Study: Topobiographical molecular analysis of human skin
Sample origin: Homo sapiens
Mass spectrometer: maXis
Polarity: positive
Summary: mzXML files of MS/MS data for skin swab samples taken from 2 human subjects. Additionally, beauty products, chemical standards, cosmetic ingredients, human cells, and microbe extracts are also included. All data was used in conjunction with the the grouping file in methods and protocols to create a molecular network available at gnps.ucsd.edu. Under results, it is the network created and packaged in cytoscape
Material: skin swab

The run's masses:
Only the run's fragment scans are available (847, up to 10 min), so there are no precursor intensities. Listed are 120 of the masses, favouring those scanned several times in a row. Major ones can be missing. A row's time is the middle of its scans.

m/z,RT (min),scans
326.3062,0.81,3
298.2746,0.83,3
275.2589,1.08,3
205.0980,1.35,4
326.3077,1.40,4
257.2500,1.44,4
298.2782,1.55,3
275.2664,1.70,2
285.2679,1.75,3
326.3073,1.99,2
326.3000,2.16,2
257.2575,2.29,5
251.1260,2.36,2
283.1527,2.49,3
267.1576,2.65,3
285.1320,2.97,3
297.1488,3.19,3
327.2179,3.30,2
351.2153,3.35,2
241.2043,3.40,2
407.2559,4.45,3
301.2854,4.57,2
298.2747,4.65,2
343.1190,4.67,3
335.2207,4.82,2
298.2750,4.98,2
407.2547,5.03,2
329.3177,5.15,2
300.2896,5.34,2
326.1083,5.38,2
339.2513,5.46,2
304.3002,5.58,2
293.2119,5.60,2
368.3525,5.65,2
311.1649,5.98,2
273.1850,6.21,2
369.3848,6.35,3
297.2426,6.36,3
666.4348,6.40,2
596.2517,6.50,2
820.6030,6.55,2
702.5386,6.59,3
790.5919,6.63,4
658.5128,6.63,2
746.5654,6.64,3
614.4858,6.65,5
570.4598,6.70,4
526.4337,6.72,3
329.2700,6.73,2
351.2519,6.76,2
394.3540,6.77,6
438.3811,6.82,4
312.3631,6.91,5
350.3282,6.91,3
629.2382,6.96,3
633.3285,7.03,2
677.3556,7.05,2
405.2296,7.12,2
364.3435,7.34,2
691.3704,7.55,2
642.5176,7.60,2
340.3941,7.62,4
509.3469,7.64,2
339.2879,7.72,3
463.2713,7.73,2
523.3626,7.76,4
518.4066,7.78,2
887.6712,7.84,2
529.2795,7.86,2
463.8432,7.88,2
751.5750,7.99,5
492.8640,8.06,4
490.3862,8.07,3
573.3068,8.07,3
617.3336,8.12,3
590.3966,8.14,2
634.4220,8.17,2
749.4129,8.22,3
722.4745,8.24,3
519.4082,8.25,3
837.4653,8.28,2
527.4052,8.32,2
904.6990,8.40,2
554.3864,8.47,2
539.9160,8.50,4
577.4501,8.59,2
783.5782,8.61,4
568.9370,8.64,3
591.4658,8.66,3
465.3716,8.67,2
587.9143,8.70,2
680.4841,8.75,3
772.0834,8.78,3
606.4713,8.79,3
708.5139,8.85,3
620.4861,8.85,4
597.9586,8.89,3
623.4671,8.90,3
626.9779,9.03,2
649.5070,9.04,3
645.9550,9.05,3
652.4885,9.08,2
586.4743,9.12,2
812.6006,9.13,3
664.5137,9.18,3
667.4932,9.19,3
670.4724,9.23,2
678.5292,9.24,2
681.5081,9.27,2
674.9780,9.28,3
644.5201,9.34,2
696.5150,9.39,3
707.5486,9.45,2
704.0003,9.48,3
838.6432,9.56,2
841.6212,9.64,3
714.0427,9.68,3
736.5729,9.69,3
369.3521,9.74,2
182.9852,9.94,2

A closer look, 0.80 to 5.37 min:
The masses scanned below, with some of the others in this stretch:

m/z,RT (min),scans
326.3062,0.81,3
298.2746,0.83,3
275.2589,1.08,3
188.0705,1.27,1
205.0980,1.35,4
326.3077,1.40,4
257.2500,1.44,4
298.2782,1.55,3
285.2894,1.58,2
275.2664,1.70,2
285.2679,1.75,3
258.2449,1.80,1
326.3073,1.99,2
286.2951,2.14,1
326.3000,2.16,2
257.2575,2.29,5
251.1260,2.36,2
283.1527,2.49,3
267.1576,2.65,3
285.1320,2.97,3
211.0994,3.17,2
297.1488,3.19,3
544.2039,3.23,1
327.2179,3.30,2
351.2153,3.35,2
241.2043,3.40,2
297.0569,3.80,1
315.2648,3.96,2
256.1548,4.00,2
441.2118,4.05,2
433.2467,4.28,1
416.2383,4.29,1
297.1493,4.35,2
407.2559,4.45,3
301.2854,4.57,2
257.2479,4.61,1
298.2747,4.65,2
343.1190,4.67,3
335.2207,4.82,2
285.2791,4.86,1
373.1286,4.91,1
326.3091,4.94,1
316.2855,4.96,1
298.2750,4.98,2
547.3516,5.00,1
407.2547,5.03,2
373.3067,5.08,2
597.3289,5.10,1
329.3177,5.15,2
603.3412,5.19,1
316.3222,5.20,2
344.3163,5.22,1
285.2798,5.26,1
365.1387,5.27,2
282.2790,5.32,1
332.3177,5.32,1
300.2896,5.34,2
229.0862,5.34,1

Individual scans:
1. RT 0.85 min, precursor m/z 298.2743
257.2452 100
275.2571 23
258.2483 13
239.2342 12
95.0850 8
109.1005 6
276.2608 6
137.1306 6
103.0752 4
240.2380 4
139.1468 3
The ion is C18H36NO2+. (p = 0.95).
Annotated peaks: 257.2452 C16H33O2+ (loss of C2H3N); 239.2342 C16H31O+ (loss of C2H5NO); 137.1306 C10H17+; 109.1005 C8H13+; 95.0850 C7H11+

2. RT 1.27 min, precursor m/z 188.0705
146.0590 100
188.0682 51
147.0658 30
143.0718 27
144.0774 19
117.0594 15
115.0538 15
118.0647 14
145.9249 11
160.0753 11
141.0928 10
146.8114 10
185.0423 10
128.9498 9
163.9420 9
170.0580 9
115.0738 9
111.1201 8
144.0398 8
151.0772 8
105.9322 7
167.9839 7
The ion is C11H10NO2+. (p = 1.00).
Annotated peaks: 188.0682 precursor; 170.0580 C11H8NO+ (loss of H2O); 160.0753 C10H10NO+ (loss of CO); 146.0590 C9H8NO+ (loss of C2H2O); 118.0647 C8H8N+ (loss of C3H2O2); 115.0538 C9H7+ (loss of C2H3NO2)

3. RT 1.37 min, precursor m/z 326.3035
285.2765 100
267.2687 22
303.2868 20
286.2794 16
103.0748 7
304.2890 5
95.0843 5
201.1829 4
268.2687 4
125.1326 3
The ion is C20H40NO2+. (p = 0.95).
Annotated peaks: 285.2765 C18H37O2+ (loss of C2H3N); 267.2687 C18H35O+ (loss of C2H5NO); 201.1829 C12H25O2+; 103.0748 C5H11O2+; 95.0843 C7H11+

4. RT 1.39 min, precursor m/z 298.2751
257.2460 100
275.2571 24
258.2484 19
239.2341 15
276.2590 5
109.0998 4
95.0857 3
The ion is C18H36NO2+. (p = 0.95).
Annotated peaks: 257.2460 C16H33O2+ (loss of C2H3N); 239.2341 C16H31O+ (loss of C2H5NO)

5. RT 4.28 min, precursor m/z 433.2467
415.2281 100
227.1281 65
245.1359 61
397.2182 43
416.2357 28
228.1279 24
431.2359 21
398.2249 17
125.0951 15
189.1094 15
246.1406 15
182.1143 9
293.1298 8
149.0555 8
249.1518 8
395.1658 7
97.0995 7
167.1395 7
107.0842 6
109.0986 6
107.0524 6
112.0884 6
Tentative composition C21H37O9+.
Annotated peaks: 415.2281 C21H35O8+ (loss of H2O); 397.2182 C21H33O7+ (loss of 2 H2O); 245.1359 C12H21O5+; 227.1281 C12H19O4+; 189.1094 C9H17O4+; 125.0951 C8H13O+; 107.0842 C8H11+; 97.0995 C7H13+

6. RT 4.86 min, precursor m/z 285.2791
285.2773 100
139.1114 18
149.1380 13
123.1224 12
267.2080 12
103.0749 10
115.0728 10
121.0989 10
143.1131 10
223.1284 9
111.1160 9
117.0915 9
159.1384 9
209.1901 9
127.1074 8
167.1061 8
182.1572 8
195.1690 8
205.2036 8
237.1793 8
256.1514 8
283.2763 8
Tentative composition C18H37O2+.

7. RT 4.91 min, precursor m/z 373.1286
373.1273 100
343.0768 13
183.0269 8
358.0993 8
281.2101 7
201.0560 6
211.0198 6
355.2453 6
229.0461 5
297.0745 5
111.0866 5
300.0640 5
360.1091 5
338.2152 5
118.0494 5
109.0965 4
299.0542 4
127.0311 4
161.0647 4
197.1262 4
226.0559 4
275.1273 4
[M+H]+ of C20H20O7; a weak lead is Tangeritin, COc1ccc(-c2cc(=O)c3c(OC)c(OC)c(OC)c(OC)c3o2)cc1 or something close to it.

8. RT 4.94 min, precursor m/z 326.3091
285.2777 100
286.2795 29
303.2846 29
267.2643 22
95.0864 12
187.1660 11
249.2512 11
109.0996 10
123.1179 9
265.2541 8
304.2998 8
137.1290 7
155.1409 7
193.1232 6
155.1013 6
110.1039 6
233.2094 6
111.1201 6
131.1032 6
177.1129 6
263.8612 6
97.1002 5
Tentative composition C20H40NO2+. (p = 0.69).
Annotated peaks: 285.2777 C18H37O2+ (loss of C2H3N); 267.2643 C18H35O+ (loss of C2H5NO); 265.2541 C18H33O+ (loss of C2H7NO); 187.1660 C11H23O2+; 155.1409 C10H19O+; 123.1179 C9H15+; 109.0996 C8H13+; 97.1002 C7H13+; 95.0864 C7H11+

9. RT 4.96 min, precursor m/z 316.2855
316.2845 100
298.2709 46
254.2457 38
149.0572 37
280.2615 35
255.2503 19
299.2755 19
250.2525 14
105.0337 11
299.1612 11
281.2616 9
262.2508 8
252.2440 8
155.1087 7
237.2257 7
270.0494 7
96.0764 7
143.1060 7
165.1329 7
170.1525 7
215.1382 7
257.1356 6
Tentative composition C18H38NO3+.

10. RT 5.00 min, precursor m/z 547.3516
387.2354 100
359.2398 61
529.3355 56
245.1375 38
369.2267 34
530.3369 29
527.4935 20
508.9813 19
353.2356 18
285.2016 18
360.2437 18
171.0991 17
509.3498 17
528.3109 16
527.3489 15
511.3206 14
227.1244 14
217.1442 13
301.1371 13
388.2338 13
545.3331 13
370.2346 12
Tentative composition C28H51O10+. A better scan would help confirm this. (p = 0.69).
Annotated peaks: 529.3355 C28H49O9+ (loss of H2O); 511.3206 C28H47O8+ (loss of 2 H2O); 387.2354 C20H35O7+; 369.2267 C20H33O6+; 359.2398 C19H35O6+; 285.2016 C16H29O4+; 245.1375 C12H21O5+; 227.1244 C12H19O4+; 217.1442 C11H21O4+; 171.0991 C9H15O3+

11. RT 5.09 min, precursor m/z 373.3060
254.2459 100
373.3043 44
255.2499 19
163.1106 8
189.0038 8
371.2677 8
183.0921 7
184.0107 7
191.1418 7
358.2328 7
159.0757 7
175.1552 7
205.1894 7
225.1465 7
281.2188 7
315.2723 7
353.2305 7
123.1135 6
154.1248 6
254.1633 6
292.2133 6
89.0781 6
Tentative composition C20H41N2O4+. (p = 0.66).
Structure candidates for C20H40N2O4 [M+H]+, most likely first: CCCCCCCCCCCCCC(=O)NCCN(CCO)CC(=O)O, p=38%; none of these, p=62%
Annotated peaks: 373.3043 precursor; 254.2459 C16H32NO+; 205.1894 C10H25N2O2+; 191.1418 C13H19O+; 163.1106 C11H15O+; 159.0757 C6H11N2O3+

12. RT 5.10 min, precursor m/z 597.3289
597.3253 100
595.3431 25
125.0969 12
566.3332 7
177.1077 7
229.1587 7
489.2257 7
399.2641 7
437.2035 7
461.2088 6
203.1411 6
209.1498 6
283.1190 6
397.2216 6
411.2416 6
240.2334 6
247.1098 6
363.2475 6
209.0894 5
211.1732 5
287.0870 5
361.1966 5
Tentative composition C29H50NaO11+. Another ion of the same compound would help confirm this.

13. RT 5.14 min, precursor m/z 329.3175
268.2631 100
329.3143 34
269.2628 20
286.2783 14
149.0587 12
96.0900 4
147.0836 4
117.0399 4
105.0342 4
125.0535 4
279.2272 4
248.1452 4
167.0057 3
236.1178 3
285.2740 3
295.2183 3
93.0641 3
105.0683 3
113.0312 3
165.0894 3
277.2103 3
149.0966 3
Tentative composition C19H41N2O2+. A better scan would help confirm this. (p = 0.75).
Structure candidates for C19H40N2O2 [M+H]+, most likely first: N,N-dimethyl-3-(tetradecanoylamino)propan-1-amine oxide, CCCCCCCCCCCCCC(=O)NCCC[N+](C)(C)[O-], p=25%; none of these, p=75%
Annotated peaks: 329.3143 precursor; 268.2631 C17H34NO+ (loss of C2H7NO)

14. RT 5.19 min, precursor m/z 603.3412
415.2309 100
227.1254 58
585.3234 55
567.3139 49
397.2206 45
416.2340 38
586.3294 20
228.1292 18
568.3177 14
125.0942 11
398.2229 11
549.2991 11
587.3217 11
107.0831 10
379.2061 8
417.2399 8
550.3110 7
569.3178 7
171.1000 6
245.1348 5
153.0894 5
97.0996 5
Tentative composition C30H51O12+.
Annotated peaks: 585.3234 C30H49O11+ (loss of H2O); 567.3139 C30H47O10+ (loss of 2 H2O); 549.2991 C30H45O9+ (loss of 3 H2O); 415.2309 C21H35O8+; 397.2206 C21H33O7+; 379.2061 C21H31O6+; 245.1348 C12H21O5+; 227.1254 C12H19O4+; 171.1000 C9H15O3+; 153.0894 C9H13O2+; 125.0942 C8H13O+; 107.0831 C8H11+; 97.0996 C7H13+

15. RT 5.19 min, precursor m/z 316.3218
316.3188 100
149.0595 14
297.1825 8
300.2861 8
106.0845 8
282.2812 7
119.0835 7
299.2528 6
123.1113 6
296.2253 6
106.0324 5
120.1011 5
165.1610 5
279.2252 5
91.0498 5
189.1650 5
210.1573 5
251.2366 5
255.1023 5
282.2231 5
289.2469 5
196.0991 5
Tentative composition C19H42NO2+.

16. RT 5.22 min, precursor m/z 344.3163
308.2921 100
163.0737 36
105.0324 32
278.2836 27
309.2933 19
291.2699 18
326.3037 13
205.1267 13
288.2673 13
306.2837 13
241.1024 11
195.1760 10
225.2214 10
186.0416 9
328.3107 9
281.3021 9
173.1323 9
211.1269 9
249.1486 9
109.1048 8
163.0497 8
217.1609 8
The ion is C20H42NO3+. (p = 0.98).
Annotated peaks: 326.3037 C20H40NO2+ (loss of H2O); 308.2921 C20H38NO+ (loss of 2 H2O); 291.2699 C20H35O+ (loss of 2 H2O + NH3); 278.2836 C19H36N+; 225.2214 C15H29O+; 173.1323 C13H17+

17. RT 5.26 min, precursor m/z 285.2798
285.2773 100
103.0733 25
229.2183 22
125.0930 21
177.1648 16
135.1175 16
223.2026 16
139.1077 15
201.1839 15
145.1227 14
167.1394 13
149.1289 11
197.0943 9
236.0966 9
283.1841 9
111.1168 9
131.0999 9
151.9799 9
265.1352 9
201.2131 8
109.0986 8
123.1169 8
Tentative composition C18H37O2+. A better scan would help confirm this.

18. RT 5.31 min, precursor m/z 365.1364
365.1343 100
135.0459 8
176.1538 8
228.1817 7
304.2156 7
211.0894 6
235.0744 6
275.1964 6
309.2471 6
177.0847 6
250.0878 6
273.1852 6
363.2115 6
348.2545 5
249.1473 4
The ion is C20H22NaO5+. Another ion of the same compound would help confirm this.

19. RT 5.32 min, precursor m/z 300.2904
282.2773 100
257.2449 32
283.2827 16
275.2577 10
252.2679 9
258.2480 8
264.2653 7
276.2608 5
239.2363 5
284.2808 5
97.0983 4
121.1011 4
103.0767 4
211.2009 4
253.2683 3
Ion C18H38NO2+, likely [M+H]+ of C18H37NO2; structure open. (p = 0.71).
Annotated peaks: 282.2773 C18H36NO+ (loss of H2O); 264.2653 C18H34N+ (loss of 2 H2O); 257.2449 C16H33O2+ (loss of C2H5N); 252.2679 C17H34N+ (loss of CH4O2); 239.2363 C16H31O+ (loss of C2H7NO)

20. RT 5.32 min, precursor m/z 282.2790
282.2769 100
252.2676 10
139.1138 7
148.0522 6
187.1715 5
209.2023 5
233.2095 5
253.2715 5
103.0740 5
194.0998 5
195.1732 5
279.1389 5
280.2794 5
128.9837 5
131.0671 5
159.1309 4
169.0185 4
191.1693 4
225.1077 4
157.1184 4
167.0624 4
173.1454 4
Tentative composition C18H36NO+.

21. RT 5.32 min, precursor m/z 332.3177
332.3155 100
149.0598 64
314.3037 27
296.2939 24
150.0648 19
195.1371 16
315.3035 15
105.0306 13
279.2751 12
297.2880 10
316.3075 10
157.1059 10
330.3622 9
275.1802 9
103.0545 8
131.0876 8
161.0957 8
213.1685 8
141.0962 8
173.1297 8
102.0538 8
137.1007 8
Tentative composition C19H42NO3+. A better scan would help confirm this.

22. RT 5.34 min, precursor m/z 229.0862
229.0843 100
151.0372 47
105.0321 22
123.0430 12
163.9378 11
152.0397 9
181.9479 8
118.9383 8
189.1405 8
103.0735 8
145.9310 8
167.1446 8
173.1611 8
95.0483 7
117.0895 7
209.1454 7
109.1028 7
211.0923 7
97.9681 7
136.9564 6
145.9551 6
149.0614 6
Ion C14H13O3+, likely [M+H]+ of C14H12O3; structure open.

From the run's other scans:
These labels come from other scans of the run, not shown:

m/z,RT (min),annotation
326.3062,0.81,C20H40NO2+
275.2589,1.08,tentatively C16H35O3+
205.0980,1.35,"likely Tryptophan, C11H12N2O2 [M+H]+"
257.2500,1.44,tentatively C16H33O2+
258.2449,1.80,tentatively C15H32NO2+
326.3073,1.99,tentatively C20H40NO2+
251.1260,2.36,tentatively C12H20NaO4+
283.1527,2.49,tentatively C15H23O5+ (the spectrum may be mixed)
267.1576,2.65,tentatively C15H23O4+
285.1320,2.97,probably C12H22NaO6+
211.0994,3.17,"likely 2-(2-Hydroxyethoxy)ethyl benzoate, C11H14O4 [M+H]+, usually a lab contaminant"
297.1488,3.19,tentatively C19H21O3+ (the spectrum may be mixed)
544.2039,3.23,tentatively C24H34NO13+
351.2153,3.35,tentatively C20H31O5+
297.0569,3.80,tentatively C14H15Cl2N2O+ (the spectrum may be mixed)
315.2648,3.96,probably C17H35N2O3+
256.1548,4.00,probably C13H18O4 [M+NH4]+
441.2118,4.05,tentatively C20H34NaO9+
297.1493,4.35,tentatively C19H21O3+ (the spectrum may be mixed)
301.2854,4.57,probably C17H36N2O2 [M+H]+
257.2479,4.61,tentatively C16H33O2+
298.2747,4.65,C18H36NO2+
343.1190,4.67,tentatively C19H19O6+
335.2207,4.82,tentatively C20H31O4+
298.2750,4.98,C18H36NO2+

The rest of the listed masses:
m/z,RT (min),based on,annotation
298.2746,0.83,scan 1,C18H36NO2+
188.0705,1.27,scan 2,C11H10NO2+
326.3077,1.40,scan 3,C20H40NO2+
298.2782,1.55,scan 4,C18H36NO2+
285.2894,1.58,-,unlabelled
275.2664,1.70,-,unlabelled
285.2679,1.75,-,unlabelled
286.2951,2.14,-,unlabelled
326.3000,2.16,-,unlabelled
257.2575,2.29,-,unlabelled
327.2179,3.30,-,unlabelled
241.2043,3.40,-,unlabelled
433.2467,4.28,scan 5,tentatively C21H37O9+
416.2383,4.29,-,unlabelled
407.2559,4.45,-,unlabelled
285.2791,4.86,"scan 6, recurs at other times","tentatively C18H37O2+ (perhaps background, or a peak's tail)"
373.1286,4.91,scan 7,"tentatively Tangeritin or an isomer, C20H20O7 [M+H]+"
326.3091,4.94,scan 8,tentatively C20H40NO2+
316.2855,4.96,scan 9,tentatively C18H38NO3+
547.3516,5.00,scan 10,tentatively C28H51O10+
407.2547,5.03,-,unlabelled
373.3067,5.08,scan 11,tentatively C20H41N2O4+
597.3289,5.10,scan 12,tentatively C29H50NaO11+
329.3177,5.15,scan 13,tentatively C19H41N2O2+
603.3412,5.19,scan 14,tentatively C30H51O12+
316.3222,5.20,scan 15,tentatively C19H42NO2+
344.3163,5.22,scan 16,C20H42NO3+
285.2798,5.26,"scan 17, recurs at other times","tentatively C18H37O2+ (perhaps background, or a peak's tail)"
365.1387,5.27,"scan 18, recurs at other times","probably C20H22NaO5+ (perhaps background, or a peak's tail)"
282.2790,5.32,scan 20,tentatively C18H36NO+
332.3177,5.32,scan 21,tentatively C19H42NO3+
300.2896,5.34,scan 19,probably C18H37NO2 [M+H]+
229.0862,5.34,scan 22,probably C14H12O3 [M+H]+